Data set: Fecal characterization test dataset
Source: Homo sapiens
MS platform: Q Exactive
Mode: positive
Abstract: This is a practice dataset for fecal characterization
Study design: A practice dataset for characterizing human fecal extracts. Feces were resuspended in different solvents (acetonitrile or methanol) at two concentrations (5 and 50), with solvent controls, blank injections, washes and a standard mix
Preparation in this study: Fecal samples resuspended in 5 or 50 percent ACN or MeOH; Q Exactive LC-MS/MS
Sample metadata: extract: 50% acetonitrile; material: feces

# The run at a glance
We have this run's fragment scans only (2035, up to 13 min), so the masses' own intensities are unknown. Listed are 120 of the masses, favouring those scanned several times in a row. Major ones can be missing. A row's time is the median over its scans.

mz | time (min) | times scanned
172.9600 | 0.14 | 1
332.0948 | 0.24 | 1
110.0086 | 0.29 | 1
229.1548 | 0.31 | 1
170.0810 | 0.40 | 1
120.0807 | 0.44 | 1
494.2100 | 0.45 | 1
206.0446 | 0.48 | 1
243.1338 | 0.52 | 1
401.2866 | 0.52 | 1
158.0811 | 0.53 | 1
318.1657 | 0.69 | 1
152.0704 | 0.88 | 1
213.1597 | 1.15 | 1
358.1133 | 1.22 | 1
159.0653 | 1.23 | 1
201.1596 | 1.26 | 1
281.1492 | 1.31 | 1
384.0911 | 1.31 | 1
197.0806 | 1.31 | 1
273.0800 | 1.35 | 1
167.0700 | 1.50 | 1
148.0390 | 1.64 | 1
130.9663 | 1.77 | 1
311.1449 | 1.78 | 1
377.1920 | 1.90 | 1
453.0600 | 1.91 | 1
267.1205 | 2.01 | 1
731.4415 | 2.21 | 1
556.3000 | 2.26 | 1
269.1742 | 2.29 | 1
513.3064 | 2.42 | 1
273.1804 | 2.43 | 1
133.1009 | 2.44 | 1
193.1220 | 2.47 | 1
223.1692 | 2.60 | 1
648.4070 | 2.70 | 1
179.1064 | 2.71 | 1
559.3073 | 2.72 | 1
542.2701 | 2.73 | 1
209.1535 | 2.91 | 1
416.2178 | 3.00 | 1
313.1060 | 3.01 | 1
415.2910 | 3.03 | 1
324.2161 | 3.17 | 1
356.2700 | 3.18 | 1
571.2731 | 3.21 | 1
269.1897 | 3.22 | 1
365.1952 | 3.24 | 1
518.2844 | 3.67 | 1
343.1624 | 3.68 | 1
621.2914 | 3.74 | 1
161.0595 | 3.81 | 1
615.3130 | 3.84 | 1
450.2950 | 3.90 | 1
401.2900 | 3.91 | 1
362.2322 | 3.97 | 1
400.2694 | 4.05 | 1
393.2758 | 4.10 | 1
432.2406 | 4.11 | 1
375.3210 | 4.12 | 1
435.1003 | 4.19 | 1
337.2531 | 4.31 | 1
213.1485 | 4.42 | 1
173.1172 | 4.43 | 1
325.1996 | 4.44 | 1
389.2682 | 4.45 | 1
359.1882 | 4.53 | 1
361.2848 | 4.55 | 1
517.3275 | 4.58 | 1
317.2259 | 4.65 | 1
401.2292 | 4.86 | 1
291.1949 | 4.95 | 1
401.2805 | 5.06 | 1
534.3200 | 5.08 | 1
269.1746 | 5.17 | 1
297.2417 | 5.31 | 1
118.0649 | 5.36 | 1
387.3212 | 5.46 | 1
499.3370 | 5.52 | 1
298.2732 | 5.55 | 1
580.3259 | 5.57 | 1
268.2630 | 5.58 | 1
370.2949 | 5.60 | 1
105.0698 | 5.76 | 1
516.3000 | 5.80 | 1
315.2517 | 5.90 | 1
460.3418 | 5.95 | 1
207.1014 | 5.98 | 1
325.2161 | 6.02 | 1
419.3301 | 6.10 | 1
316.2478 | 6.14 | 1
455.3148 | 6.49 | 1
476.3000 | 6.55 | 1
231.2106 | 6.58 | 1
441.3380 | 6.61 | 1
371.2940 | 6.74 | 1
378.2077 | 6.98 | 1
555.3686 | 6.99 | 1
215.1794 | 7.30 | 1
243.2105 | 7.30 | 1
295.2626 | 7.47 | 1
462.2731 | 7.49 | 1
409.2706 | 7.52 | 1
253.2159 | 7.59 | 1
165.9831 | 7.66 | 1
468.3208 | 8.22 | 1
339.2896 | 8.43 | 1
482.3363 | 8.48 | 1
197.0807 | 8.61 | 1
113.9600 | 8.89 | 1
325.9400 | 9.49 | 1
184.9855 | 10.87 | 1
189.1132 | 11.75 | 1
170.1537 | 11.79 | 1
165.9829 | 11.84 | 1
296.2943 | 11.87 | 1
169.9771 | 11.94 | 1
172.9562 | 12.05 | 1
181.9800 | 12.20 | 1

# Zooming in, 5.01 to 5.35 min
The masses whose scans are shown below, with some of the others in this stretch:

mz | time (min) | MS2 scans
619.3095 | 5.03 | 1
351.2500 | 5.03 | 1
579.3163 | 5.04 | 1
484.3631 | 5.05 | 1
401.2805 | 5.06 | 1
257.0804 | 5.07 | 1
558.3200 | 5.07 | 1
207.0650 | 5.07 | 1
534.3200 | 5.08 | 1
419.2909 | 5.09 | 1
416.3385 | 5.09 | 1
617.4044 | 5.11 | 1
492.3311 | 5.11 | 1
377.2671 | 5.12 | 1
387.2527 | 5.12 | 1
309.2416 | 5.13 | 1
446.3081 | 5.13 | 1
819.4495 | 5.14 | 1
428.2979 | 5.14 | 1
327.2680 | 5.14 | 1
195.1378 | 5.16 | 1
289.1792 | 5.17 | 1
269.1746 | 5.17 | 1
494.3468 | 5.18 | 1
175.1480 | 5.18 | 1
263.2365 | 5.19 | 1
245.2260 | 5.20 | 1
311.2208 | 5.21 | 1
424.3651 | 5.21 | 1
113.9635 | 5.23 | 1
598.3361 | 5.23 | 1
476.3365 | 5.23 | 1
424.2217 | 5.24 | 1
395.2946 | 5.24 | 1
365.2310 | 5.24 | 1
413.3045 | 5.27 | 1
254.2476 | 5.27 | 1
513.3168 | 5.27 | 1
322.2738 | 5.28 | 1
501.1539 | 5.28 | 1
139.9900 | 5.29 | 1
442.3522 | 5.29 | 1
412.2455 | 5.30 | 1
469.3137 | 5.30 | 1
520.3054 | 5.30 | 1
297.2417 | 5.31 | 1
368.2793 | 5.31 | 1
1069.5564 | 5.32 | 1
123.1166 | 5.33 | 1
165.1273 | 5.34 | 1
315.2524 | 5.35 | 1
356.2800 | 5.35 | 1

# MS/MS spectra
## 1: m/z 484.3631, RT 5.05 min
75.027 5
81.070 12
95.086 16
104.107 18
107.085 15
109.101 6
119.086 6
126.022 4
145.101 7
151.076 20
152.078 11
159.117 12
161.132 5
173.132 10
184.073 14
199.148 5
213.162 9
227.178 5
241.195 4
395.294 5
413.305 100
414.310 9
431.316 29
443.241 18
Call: Ion formula C27H50NO6+; adduct and structure open. (p = 0.97).
Peak assignments: 431.316 C27H43O4+ loss of 2 H2O + NH3; 413.305 C27H41O3+; 395.294 C27H39O2+; 241.195 C18H25+; 199.148 C15H19+; 173.132 C13H17+; 161.132 C12H17+; 159.117 C12H15+; 151.076 C9H11O2+; 145.101 C11H13+; 119.086 C9H11+; 109.101 C8H13+; 107.085 C8H11+; 95.086 C7H11+; 81.070 C6H9+

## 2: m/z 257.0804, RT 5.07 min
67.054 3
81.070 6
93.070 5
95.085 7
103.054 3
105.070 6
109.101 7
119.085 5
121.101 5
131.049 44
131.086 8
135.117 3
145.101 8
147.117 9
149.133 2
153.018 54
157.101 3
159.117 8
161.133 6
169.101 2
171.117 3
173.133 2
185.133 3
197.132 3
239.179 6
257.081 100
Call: Level 3: related to the [M+H]+ ion of 5-hydroxy-7-methoxy-2-phenyl-2,3-dihydrochromen-4-one, COc1cc(O)c2c(c1)OC(c1ccccc1)CC2=O, with -CH2 (-14.0157 Da). Likely C15H12O4, observed as [M+H]+. The link is tentative.
Peak assignments: 257.081 precursor; 169.101 C13H13+ loss of C2O4; 157.101 C12H13+ loss of C3O4; 153.018 C7H5O4+; 131.049 C9H7O+; 105.070 C8H9+; 103.054 C8H7+; 93.070 C7H9+; 67.054 C5H7+

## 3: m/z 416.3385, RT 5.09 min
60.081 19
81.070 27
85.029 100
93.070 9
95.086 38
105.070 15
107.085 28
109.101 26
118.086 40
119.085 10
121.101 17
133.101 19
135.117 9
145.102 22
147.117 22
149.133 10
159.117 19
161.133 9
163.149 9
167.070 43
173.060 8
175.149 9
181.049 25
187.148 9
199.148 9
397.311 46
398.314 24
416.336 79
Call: Lipid: CAR 16:0;O (C23H45NO5, [M+H]+). Only the carbons, unsaturation and extra oxygens of the chain are known.
Peak assignments: 416.336 precursor; 199.148 C15H19+; 187.148 C14H19+; 175.149 C13H19+; 167.070 C9H11O3+; 163.149 C12H19+; 161.133 C12H17+; 159.117 C12H15+; 149.133 C11H17+; 147.117 C11H15+; 145.102 C11H13+; 135.117 C10H15+; 133.101 C10H13+; 121.101 C9H13+; 119.085 C9H11+; 118.086 C5H12NO2+; 109.101 C8H13+; 107.085 C8H11+; 105.070 C8H9+; 95.086 C7H11+; 93.070 C7H9+; 85.029 C4H5O2+; 81.070 C6H9+; 60.081 C3H10N+

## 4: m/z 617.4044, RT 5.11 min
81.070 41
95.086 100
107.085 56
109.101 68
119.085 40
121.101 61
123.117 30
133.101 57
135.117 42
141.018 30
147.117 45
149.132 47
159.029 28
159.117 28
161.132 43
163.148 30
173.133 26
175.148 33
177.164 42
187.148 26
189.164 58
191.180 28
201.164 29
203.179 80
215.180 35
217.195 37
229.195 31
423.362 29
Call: Ion formula C36H57O8+; adduct and structure open. (p = 1.00).
Peak assignments: 423.362 C30H47O+; 229.195 C17H25+; 217.195 C16H25+; 215.180 C16H23+; 203.179 C15H23+; 201.164 C15H21+; 191.180 C14H23+; 189.164 C14H21+; 187.148 C14H19+; 177.164 C13H21+; 175.148 C13H19+; 173.133 C13H17+; 163.148 C12H19+; 161.132 C12H17+; 159.117 C12H15+; 159.029 C6H7O5+; 149.132 C11H17+; 147.117 C11H15+; 141.018 C6H5O4+; 135.117 C10H15+; 133.101 C10H13+; 123.117 C9H15+; 121.101 C9H13+; 119.085 C9H11+; 109.101 C8H13+; 107.085 C8H11+; 95.086 C7H11+; 81.070 C6H9+
Candidates for C36H58O9 [M+H-H2O]+, with the chance of each: soyasapogenol B 3-O-beta-glucuronide, CC1(C)CC(O)C2(C)CCC3(C)C(=CCC4C5(C)CCC(OC6OC(C(=O)O)C(O)C(O)C6O)C(C)(CO)C5CCC43C)C2C1 (0.22); other (0.78)

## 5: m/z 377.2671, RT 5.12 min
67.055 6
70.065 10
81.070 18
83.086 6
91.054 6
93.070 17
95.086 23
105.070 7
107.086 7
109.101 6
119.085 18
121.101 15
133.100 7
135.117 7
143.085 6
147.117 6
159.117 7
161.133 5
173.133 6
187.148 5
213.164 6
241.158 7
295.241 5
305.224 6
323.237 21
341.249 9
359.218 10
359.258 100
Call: Ion formula C23H37O4+; adduct and structure open. (p = 1.00).
Peak assignments: 359.258 C23H35O3+ loss of H2O; 323.237 C23H31O+ loss of 3 H2O; 295.241 C22H31+; 213.164 C16H21+; 187.148 C14H19+; 173.133 C13H17+; 161.133 C12H17+; 159.117 C12H15+; 147.117 C11H15+; 143.085 C11H11+; 135.117 C10H15+; 133.100 C10H13+; 121.101 C9H13+; 119.085 C9H11+; 109.101 C8H13+; 107.086 C8H11+; 105.070 C8H9+; 95.086 C7H11+; 93.070 C7H9+; 91.054 C7H7+; 83.086 C6H11+; 81.070 C6H9+; 67.055 C5H7+

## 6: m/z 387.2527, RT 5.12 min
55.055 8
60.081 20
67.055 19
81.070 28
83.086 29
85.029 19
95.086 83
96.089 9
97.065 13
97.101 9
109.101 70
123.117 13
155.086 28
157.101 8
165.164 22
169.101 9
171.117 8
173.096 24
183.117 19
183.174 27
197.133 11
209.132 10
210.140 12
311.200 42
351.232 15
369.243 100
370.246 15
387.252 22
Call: Ion formula C24H35O4+; adduct and structure open. (p = 0.98).
Peak assignments: 387.252 precursor; 369.243 C24H33O3+ loss of H2O; 351.232 C24H31O2+ loss of 2 H2O; 311.200 C21H27O2+ loss of C3H8O2; 210.140 C16H18+•; 209.132 C16H17+; 197.133 C15H17+; 183.174 C12H23O+; 183.117 C14H15+; 173.096 C12H13O+; 171.117 C13H15+; 169.101 C13H13+; 165.164 C12H21+; 157.101 C12H13+; 155.086 C12H11+; 123.117 C9H15+; 109.101 C8H13+; 97.101 C7H13+; 97.065 C6H9O+; 95.086 C7H11+; 85.029 C4H5O2+; 83.086 C6H11+; 81.070 C6H9+; 67.055 C5H7+; 55.055 C4H7+

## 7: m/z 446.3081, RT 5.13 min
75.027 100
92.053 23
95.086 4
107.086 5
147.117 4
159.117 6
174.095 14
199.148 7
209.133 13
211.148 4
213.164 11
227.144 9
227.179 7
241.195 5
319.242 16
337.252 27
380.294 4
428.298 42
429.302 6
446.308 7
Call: Tentative composition C27H44NO2S+. (p = 0.72).
Peak assignments: 446.308 precursor; 428.298 C27H42NOS+ loss of H2O; 380.294 C26H38NO+; 337.252 C24H33O+; 319.242 C24H31+; 241.195 C18H25+; 227.179 C17H23+; 227.144 C16H19O+; 213.164 C16H21+; 211.148 C16H19+; 209.133 C16H17+; 199.148 C15H19+; 174.095 C8H16NOS+; 159.117 C12H15+; 147.117 C11H15+; 107.086 C8H11+; 95.086 C7H11+; 92.053 C3H10NS+; 75.027 C3H7S+
Candidates, with the chance of each: CSCCNC(=O)CCC(C)C1CCC2C3C(O)C(O)C4CC(O)CCC4(C)C3CCC12C as [M+H-2H2O]+ (0.17); CSCCNC(=O)CCC(C)C1CCC2C3C(O)CC4CC(=O)CCC4(C)C3CCC12C as [M+H-H2O]+ (in silico) (0.06); other (0.77)

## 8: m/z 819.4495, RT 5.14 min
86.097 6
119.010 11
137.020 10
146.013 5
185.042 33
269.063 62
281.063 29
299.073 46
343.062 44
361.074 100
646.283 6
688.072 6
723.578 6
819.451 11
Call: C42H68NaO14+; most likely C42H68O14 as [M+Na]+. No structure assigned. (p = 0.98).
Peak assignments: 819.451 precursor; 361.074 C12H18NaO11+; 299.073 C11H16NaO8+; 281.063 C11H14NaO7+; 269.063 C10H14NaO7+; 185.042 C6H10NaO5+; 137.020 C5H6NaO3+; 119.010 C5H4NaO2+
Candidates for C42H68O14 [M+Na]+, with the chance of each: Soyasaponin III, CC1(C)CC(O)C2(C)CCC3(C)C(=CCC4C5(C)CCC(OC6OC(C(=O)O)C(O)C(O)C6OC6OC(CO)C(O)C(O)C6O)C(C)(CO)C5CCC43C)C2C1 (0.47); CC1(C)CCC2(CO)C(O)CC3(C)C(=CCC4C5(C)CCC(OC6OC(C(=O)O)C(O)C(O)C6OC6OC(CO)C(O)C(O)C6O)C(C)(C)C5CCC43C)C2C1 (0.05); CC1(C)CCC2(C(=O)O)CCC3(C)C(CCC4C5(C)CCCC(C)(OC6OC(C(=O)O)C(O)C(O)C6OC6OC(CO)C(O)C(O)C6O)C5CCC43C)C2(C)C1 (0.04); other (0.44)

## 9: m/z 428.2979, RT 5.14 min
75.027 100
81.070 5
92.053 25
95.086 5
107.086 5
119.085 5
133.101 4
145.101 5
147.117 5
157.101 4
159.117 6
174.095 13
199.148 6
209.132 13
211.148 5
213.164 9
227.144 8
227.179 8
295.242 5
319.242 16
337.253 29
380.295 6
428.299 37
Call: Tentative composition C27H42NOS+. (p = 0.51).
Peak assignments: 428.299 precursor; 380.295 C26H38NO+ loss of CH4S; 337.253 C24H33O+ loss of C3H9NS; 319.242 C24H31+; 295.242 C22H31+; 227.179 C17H23+; 227.144 C16H19O+; 213.164 C16H21+; 211.148 C16H19+; 209.132 C16H17+; 199.148 C15H19+; 174.095 C8H16NOS+; 159.117 C12H15+; 157.101 C12H13+; 147.117 C11H15+; 145.101 C11H13+; 133.101 C10H13+; 119.085 C9H11+; 107.086 C8H11+; 95.086 C7H11+; 92.053 C3H10NS+; 81.070 C6H9+; 75.027 C3H7S+

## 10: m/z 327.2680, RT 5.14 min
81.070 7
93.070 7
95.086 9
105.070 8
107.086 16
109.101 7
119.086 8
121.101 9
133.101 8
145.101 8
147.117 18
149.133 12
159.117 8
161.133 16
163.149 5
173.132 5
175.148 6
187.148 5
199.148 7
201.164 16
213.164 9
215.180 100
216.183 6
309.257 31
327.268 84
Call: Ion formula C23H35O+; adduct and structure open. (p = 1.00). Class: Steroids and steroid derivatives.
Peak assignments: 327.268 precursor; 309.257 C23H33+ loss of H2O; 215.180 C16H23+; 213.164 C16H21+; 201.164 C15H21+; 199.148 C15H19+; 187.148 C14H19+; 175.148 C13H19+; 173.132 C13H17+; 163.149 C12H19+; 161.133 C12H17+; 159.117 C12H15+; 149.133 C11H17+; 147.117 C11H15+; 145.101 C11H13+; 133.101 C10H13+; 121.101 C9H13+; 119.086 C9H11+; 109.101 C8H13+; 107.086 C8H11+; 105.070 C8H9+; 95.086 C7H11+; 93.070 C7H9+; 81.070 C6H9+
Candidates for C23H34O [M+H]+, with the chance of each: C=C1C=CCC23CCC4C(CCC5CC(O)CCC54C)C2CCC13 (0.07); C#CC(C)C1CCC2C3CC=C4CC(O)CCC4(C)C3CCC12C (0.06); CC1CC(O)CC2CCC3=C4CCC5CCCCC5C4=CCC3C12 (0.03); other (0.84)

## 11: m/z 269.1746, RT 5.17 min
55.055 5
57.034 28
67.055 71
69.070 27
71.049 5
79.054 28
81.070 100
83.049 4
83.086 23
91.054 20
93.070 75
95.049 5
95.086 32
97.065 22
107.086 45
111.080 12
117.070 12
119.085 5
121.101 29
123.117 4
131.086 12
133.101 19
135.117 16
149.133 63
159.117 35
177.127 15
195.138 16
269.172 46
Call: Ion formula C15H25O4+; adduct and structure open. (p = 1.00).
Peak assignments: 269.172 precursor; 195.138 C12H19O2+ loss of C3H6O2; 177.127 C12H17O+ loss of C3H8O3; 159.117 C12H15+; 149.133 C11H17+; 135.117 C10H15+; 133.101 C10H13+; 131.086 C10H11+; 123.117 C9H15+; 121.101 C9H13+; 119.085 C9H11+; 117.070 C9H9+; 111.080 C7H11O+; 107.086 C8H11+; 97.065 C6H9O+; 95.086 C7H11+; 95.049 C6H7O+; 93.070 C7H9+; 91.054 C7H7+; 83.086 C6H11+; 83.049 C5H7O+; 81.070 C6H9+; 79.054 C6H7+; 71.049 C4H7O+; 69.070 C5H9+; 67.055 C5H7+; 57.034 C3H5O+; 55.055 C4H7+

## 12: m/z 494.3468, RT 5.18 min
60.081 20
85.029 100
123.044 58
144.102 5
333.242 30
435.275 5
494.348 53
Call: Level 3: CAR 21:4;O2 | C28H47NO6 | [M+H]+. Only the carbons, unsaturation and extra oxygens of the chain are known.
Peak assignments: 494.348 precursor; 435.275 C25H39O6+ loss of C3H9N; 333.242 C21H33O3+; 144.102 C7H14NO2+; 123.044 C7H7O2+; 85.029 C4H5O2+; 60.081 C3H10N+

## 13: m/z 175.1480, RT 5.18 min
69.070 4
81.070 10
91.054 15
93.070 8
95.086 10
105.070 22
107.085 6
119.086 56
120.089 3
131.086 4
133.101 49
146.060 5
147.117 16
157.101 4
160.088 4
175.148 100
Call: Ion formula C13H19+; adduct and structure open. (p = 1.00).
Peak assignments: 175.148 precursor; 147.117 C11H15+ loss of C2H4; 133.101 C10H13+ loss of C3H6; 131.086 C10H11+ loss of C3H8; 119.086 C9H11+ loss of C4H8; 107.085 C8H11+ loss of C5H8; 105.070 C8H9+ loss of C5H10; 95.086 C7H11+ loss of C6H8; 93.070 C7H9+ loss of C6H10; 91.054 C7H7+ loss of C6H12; 81.070 C6H9+ loss of C7H10; 69.070 C5H9+
Candidates for C13H20O [M+H-H2O]+, with the chance of each: 2,5,5-trimethyl-1,3,6,7-tetrahydronaphthalen-2-ol, CC1(O)CC=C2C(=CCCC2(C)C)C1 (0.12); CC1=CC2=CC(O)CC(C)(C)C2CC1 (in silico) (0.03); other (0.85)

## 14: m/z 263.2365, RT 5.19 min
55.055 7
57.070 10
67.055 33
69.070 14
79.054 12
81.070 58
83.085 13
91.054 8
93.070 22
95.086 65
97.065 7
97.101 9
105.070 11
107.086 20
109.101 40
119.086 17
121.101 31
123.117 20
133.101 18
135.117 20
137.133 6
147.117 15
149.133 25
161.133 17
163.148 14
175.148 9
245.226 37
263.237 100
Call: Ion formula C18H31O+; adduct and structure open. (p = 1.00).
Peak assignments: 263.237 precursor; 245.226 C18H29+ loss of H2O; 175.148 C13H19+ loss of C5H12O; 163.148 C12H19+; 161.133 C12H17+; 149.133 C11H17+; 147.117 C11H15+; 137.133 C10H17+; 135.117 C10H15+; 133.101 C10H13+; 123.117 C9H15+; 121.101 C9H13+; 119.086 C9H11+; 109.101 C8H13+; 107.086 C8H11+; 105.070 C8H9+; 97.101 C7H13+; 97.065 C6H9O+; 95.086 C7H11+; 93.070 C7H9+; 91.054 C7H7+; 83.085 C6H11+; 81.070 C6H9+; 79.054 C6H7+; 69.070 C5H9+; 67.055 C5H7+; 57.070 C4H9+; 55.055 C4H7+

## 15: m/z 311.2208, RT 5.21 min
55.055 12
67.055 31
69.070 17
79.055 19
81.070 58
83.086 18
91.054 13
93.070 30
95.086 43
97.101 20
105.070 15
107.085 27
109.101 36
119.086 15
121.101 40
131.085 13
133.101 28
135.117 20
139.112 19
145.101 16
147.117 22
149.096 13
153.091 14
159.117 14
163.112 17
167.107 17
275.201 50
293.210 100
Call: Ion formula C18H31O4+; adduct and structure open. (p = 1.00).
Peak assignments: 293.210 C18H29O3+ loss of H2O; 275.201 C18H27O2+ loss of 2 H2O; 167.107 C10H15O2+; 163.112 C11H15O+; 159.117 C12H15+; 153.091 C9H13O2+; 149.096 C10H13O+; 147.117 C11H15+; 145.101 C11H13+; 139.112 C9H15O+; 135.117 C10H15+; 133.101 C10H13+; 131.085 C10H11+; 121.101 C9H13+; 119.086 C9H11+; 109.101 C8H13+; 107.085 C8H11+; 105.070 C8H9+; 97.101 C7H13+; 95.086 C7H11+; 93.070 C7H9+; 91.054 C7H7+; 83.086 C6H11+; 81.070 C6H9+; 79.055 C6H7+; 69.070 C5H9+; 67.055 C5H7+; 55.055 C4H7+

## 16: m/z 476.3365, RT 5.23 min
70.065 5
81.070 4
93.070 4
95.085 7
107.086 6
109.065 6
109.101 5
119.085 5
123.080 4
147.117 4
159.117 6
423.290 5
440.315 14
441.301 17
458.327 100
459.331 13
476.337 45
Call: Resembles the [M+H]+ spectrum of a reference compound (COC(=O)CCC(C)C1CCC2C3CC(=O)C4CC(O)CCC4(C)C3CCC12C, m/z 405.2999); the precursor differs by +C3H5NO. Formula C28H45NO5, [M+H]+. The scaffold is a hypothesis.
Peak assignments: 476.337 precursor; 458.327 C28H44NO4+ loss of H2O; 440.315 C28H42NO3+ loss of 2 H2O; 159.117 C12H15+; 147.117 C11H15+; 123.080 C8H11O+; 119.085 C9H11+; 109.101 C8H13+; 109.065 C7H9O+; 107.086 C8H11+; 95.085 C7H11+; 93.070 C7H9+; 81.070 C6H9+

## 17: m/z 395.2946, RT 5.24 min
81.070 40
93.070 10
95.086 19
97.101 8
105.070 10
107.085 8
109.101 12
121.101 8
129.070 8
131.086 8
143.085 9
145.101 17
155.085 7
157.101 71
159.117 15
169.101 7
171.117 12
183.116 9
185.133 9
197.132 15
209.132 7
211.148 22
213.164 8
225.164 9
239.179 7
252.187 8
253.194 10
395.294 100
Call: Ion formula C27H39O2+; adduct and structure open. (p = 1.00).
Peak assignments: 395.294 precursor; 252.187 C19H24+•; 239.179 C18H23+; 225.164 C17H21+; 213.164 C16H21+; 211.148 C16H19+; 209.132 C16H17+; 197.132 C15H17+; 185.133 C14H17+; 183.116 C14H15+; 171.117 C13H15+; 169.101 C13H13+; 159.117 C12H15+; 157.101 C12H13+; 155.085 C12H11+; 145.101 C11H13+; 143.085 C11H11+; 131.086 C10H11+; 129.070 C10H9+; 121.101 C9H13+; 109.101 C8H13+; 107.085 C8H11+; 105.070 C8H9+; 97.101 C7H13+; 95.086 C7H11+; 93.070 C7H9+; 81.070 C6H9+

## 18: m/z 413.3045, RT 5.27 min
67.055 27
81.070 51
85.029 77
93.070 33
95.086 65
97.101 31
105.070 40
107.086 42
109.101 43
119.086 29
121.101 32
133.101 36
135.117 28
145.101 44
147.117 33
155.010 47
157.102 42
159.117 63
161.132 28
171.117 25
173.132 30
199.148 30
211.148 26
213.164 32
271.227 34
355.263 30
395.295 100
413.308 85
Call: Ion formula C27H41O3+; adduct and structure open. (p = 1.00).
Peak assignments: 413.308 precursor; 395.295 C27H39O2+ loss of H2O; 355.263 C24H35O2+ loss of C3H6O; 271.227 C16H31O3+; 213.164 C16H21+; 211.148 C16H19+; 199.148 C15H19+; 173.132 C13H17+; 171.117 C13H15+; 161.132 C12H17+; 159.117 C12H15+; 157.102 C12H13+; 147.117 C11H15+; 145.101 C11H13+; 135.117 C10H15+; 133.101 C10H13+; 121.101 C9H13+; 119.086 C9H11+; 109.101 C8H13+; 107.086 C8H11+; 105.070 C8H9+; 97.101 C7H13+; 95.086 C7H11+; 93.070 C7H9+; 85.029 C4H5O2+; 81.070 C6H9+; 67.055 C5H7+

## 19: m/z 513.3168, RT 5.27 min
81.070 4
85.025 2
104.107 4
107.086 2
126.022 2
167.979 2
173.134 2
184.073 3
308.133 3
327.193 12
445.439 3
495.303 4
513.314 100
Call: Small ions: 107.086 C8H11+, 104.107 C5H14NO+, 81.070 C6H9+. No formula scored well. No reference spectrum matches.

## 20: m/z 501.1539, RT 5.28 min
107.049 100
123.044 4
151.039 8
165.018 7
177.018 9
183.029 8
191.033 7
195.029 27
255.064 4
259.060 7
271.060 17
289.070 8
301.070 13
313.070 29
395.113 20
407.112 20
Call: C29H25O8+; most likely C29H24O8 as [M+H]+. No structure assigned. (p = 0.97).
Peak assignments: 407.112 C23H19O7+ loss of C6H6O; 395.113 C22H19O7+; 313.070 C17H13O6+; 301.070 C16H13O6+; 289.070 C15H13O6+; 271.060 C15H11O5+; 259.060 C14H11O5+; 195.029 C9H7O5+; 191.033 C10H7O4+; 183.029 C8H7O5+; 177.018 C9H5O4+; 165.018 C8H5O4+; 151.039 C8H7O3+; 123.044 C7H7O2+; 107.049 C7H7O+
Candidates for C29H24O8 [M+H]+, with the chance of each: gericudranin D, O=C1c2c(O)c(Cc3ccc(O)cc3)c(O)c(Cc3ccc(O)cc3)c2OC(c2ccc(O)cc2)C1O (0.13); other (0.87)

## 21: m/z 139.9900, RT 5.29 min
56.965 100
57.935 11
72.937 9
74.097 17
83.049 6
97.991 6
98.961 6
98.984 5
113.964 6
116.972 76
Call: Reads as inorganic or metal-containing ion. (p = 0.80)

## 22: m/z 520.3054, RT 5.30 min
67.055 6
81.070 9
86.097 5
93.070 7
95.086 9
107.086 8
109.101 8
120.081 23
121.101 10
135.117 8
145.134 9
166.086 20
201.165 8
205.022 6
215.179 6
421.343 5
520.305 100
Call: Tentative composition C32H42NO5+. (p = 0.79).
Peak assignments: 520.305 precursor; 215.179 C16H23+; 166.086 C9H12NO2+; 135.117 C10H15+; 121.101 C9H13+; 120.081 C8H10N+; 109.101 C8H13+; 107.086 C8H11+; 95.086 C7H11+; 93.070 C7H9+; 86.097 C5H12N+; 81.070 C6H9+; 67.055 C5H7+

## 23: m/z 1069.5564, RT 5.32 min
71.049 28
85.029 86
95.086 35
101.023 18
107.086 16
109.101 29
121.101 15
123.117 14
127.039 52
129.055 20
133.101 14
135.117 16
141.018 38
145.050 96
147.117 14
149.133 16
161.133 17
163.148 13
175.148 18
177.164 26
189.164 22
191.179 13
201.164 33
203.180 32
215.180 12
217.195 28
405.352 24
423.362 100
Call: Likely Soyasaponin bg, CC1=C(O)C(=O)CC(OC2CC(C)(C)CC3C4=CCC5C6(C)CCC(OC7OC(C(=O)O)C(O)C(O)C7OC7OC(CO)C(O)C(O)C7OC7OC(C)C(O)C(O)C7O)C(C)(CO)C6CCC5(C)C4(C)CCC23C)O1 or a close isomer (C54H84O21, [M+H]+). (p = 0.90).
Peak assignments: 423.362 C30H47O+; 405.352 C30H45+; 217.195 C16H25+; 215.180 C16H23+; 203.180 C15H23+; 201.164 C15H21+; 191.179 C14H23+; 189.164 C14H21+; 177.164 C13H21+; 175.148 C13H19+; 163.148 C12H19+; 161.133 C12H17+; 149.133 C11H17+; 147.117 C11H15+; 145.050 C6H9O4+; 141.018 C6H5O4+; 135.117 C10H15+; 133.101 C10H13+; 129.055 C6H9O3+; 127.039 C6H7O3+; 123.117 C9H15+; 121.101 C9H13+; 109.101 C8H13+; 107.086 C8H11+; 101.023 C4H5O3+; 95.086 C7H11+; 85.029 C4H5O2+; 71.049 C4H7O+
Candidates, with the chance of each: Soyasaponin bg, CC1=C(O)C(=O)CC(OC2CC(C)(C)CC3C4=CCC5C6(C)CCC(OC7OC(C(=O)O)C(O)C(O)C7OC7OC(CO)C(O)C(O)C7OC7OC(C)C(O)C(O)C7O)C(C)(CO)C6CCC5(C)C4(C)CCC23C)O1 as [M+H]+ (0.21); Primulic acid, CC1OC(OC2C(OC3CCC4(C)C(CCC5(C)C4CC=C4C6CC(C)(C)CCC6(CO)C(O)CC45C)C3(C)C)OC(C(=O)O)C(OC3OC(COC4OC(CO)C(O)C(O)C4O)C(O)C(O)C3O)C2O)C(O)C(O)C1O as [M+H-2H2O]+ (0.03); other (0.76)

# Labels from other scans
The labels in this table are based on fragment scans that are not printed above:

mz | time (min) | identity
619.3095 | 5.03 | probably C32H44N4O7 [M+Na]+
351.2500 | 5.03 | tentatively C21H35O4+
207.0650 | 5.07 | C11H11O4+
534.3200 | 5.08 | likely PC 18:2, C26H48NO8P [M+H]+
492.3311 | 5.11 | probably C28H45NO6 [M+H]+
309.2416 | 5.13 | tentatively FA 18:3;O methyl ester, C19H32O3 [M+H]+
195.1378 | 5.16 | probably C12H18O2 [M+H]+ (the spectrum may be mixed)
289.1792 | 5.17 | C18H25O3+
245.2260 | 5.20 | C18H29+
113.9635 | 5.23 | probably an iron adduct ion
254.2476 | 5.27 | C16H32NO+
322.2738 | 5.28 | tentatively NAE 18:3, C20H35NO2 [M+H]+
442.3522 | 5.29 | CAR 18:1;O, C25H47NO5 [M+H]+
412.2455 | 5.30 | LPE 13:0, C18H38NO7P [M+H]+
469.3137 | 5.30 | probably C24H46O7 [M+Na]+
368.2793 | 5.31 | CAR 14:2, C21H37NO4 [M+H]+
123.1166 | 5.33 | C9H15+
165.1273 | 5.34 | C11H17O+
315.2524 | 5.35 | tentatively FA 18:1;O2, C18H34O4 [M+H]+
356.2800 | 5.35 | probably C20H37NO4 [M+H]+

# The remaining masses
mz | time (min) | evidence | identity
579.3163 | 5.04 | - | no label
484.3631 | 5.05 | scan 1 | C27H50NO6+
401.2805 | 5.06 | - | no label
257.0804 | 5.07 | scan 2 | probably C15H12O4 [M+H]+
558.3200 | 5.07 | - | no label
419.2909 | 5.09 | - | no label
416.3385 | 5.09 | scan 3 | CAR 16:0;O, C23H45NO5 [M+H]+
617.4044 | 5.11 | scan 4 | C36H57O8+
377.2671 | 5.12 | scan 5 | C23H37O4+
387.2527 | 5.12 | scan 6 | C24H35O4+
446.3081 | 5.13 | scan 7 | tentatively C27H44NO2S+
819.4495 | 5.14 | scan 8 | probably C42H68O14 [M+Na]+
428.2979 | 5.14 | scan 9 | tentatively C27H42NOS+
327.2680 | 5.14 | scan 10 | C23H35O+
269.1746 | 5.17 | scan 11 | C15H25O4+
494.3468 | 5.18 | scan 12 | CAR 21:4;O2, C28H47NO6 [M+H]+
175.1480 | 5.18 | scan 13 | C13H19+
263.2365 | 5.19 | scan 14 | C18H31O+
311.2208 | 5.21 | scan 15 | C18H31O4+
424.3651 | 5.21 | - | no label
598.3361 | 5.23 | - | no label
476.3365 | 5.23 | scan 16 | probably C28H45NO5 [M+H]+
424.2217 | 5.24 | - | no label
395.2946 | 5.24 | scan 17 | C27H39O2+
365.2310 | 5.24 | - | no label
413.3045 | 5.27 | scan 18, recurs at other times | C27H41O3+ (perhaps background, or a peak's tail)
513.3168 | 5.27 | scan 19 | no label
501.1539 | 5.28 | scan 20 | probably C29H24O8 [M+H]+
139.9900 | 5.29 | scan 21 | probably an inorganic or metal-containing ion
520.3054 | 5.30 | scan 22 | tentatively C32H42NO5+
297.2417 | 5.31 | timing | probably [M+H-H2O]+ of the molecule that gives 315.2524 (tentatively FA 18:1;O2)
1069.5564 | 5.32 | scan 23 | likely Soyasaponin bg or an isomer, C54H84O21 [M+H]+

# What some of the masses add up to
- At 5.35 min, 2 masses probably come from one molecule, tentatively FA 18:1;O2 (C18H34O4): 315.2524 [M+H]+ and 297.2417 [M+H-H2O]+.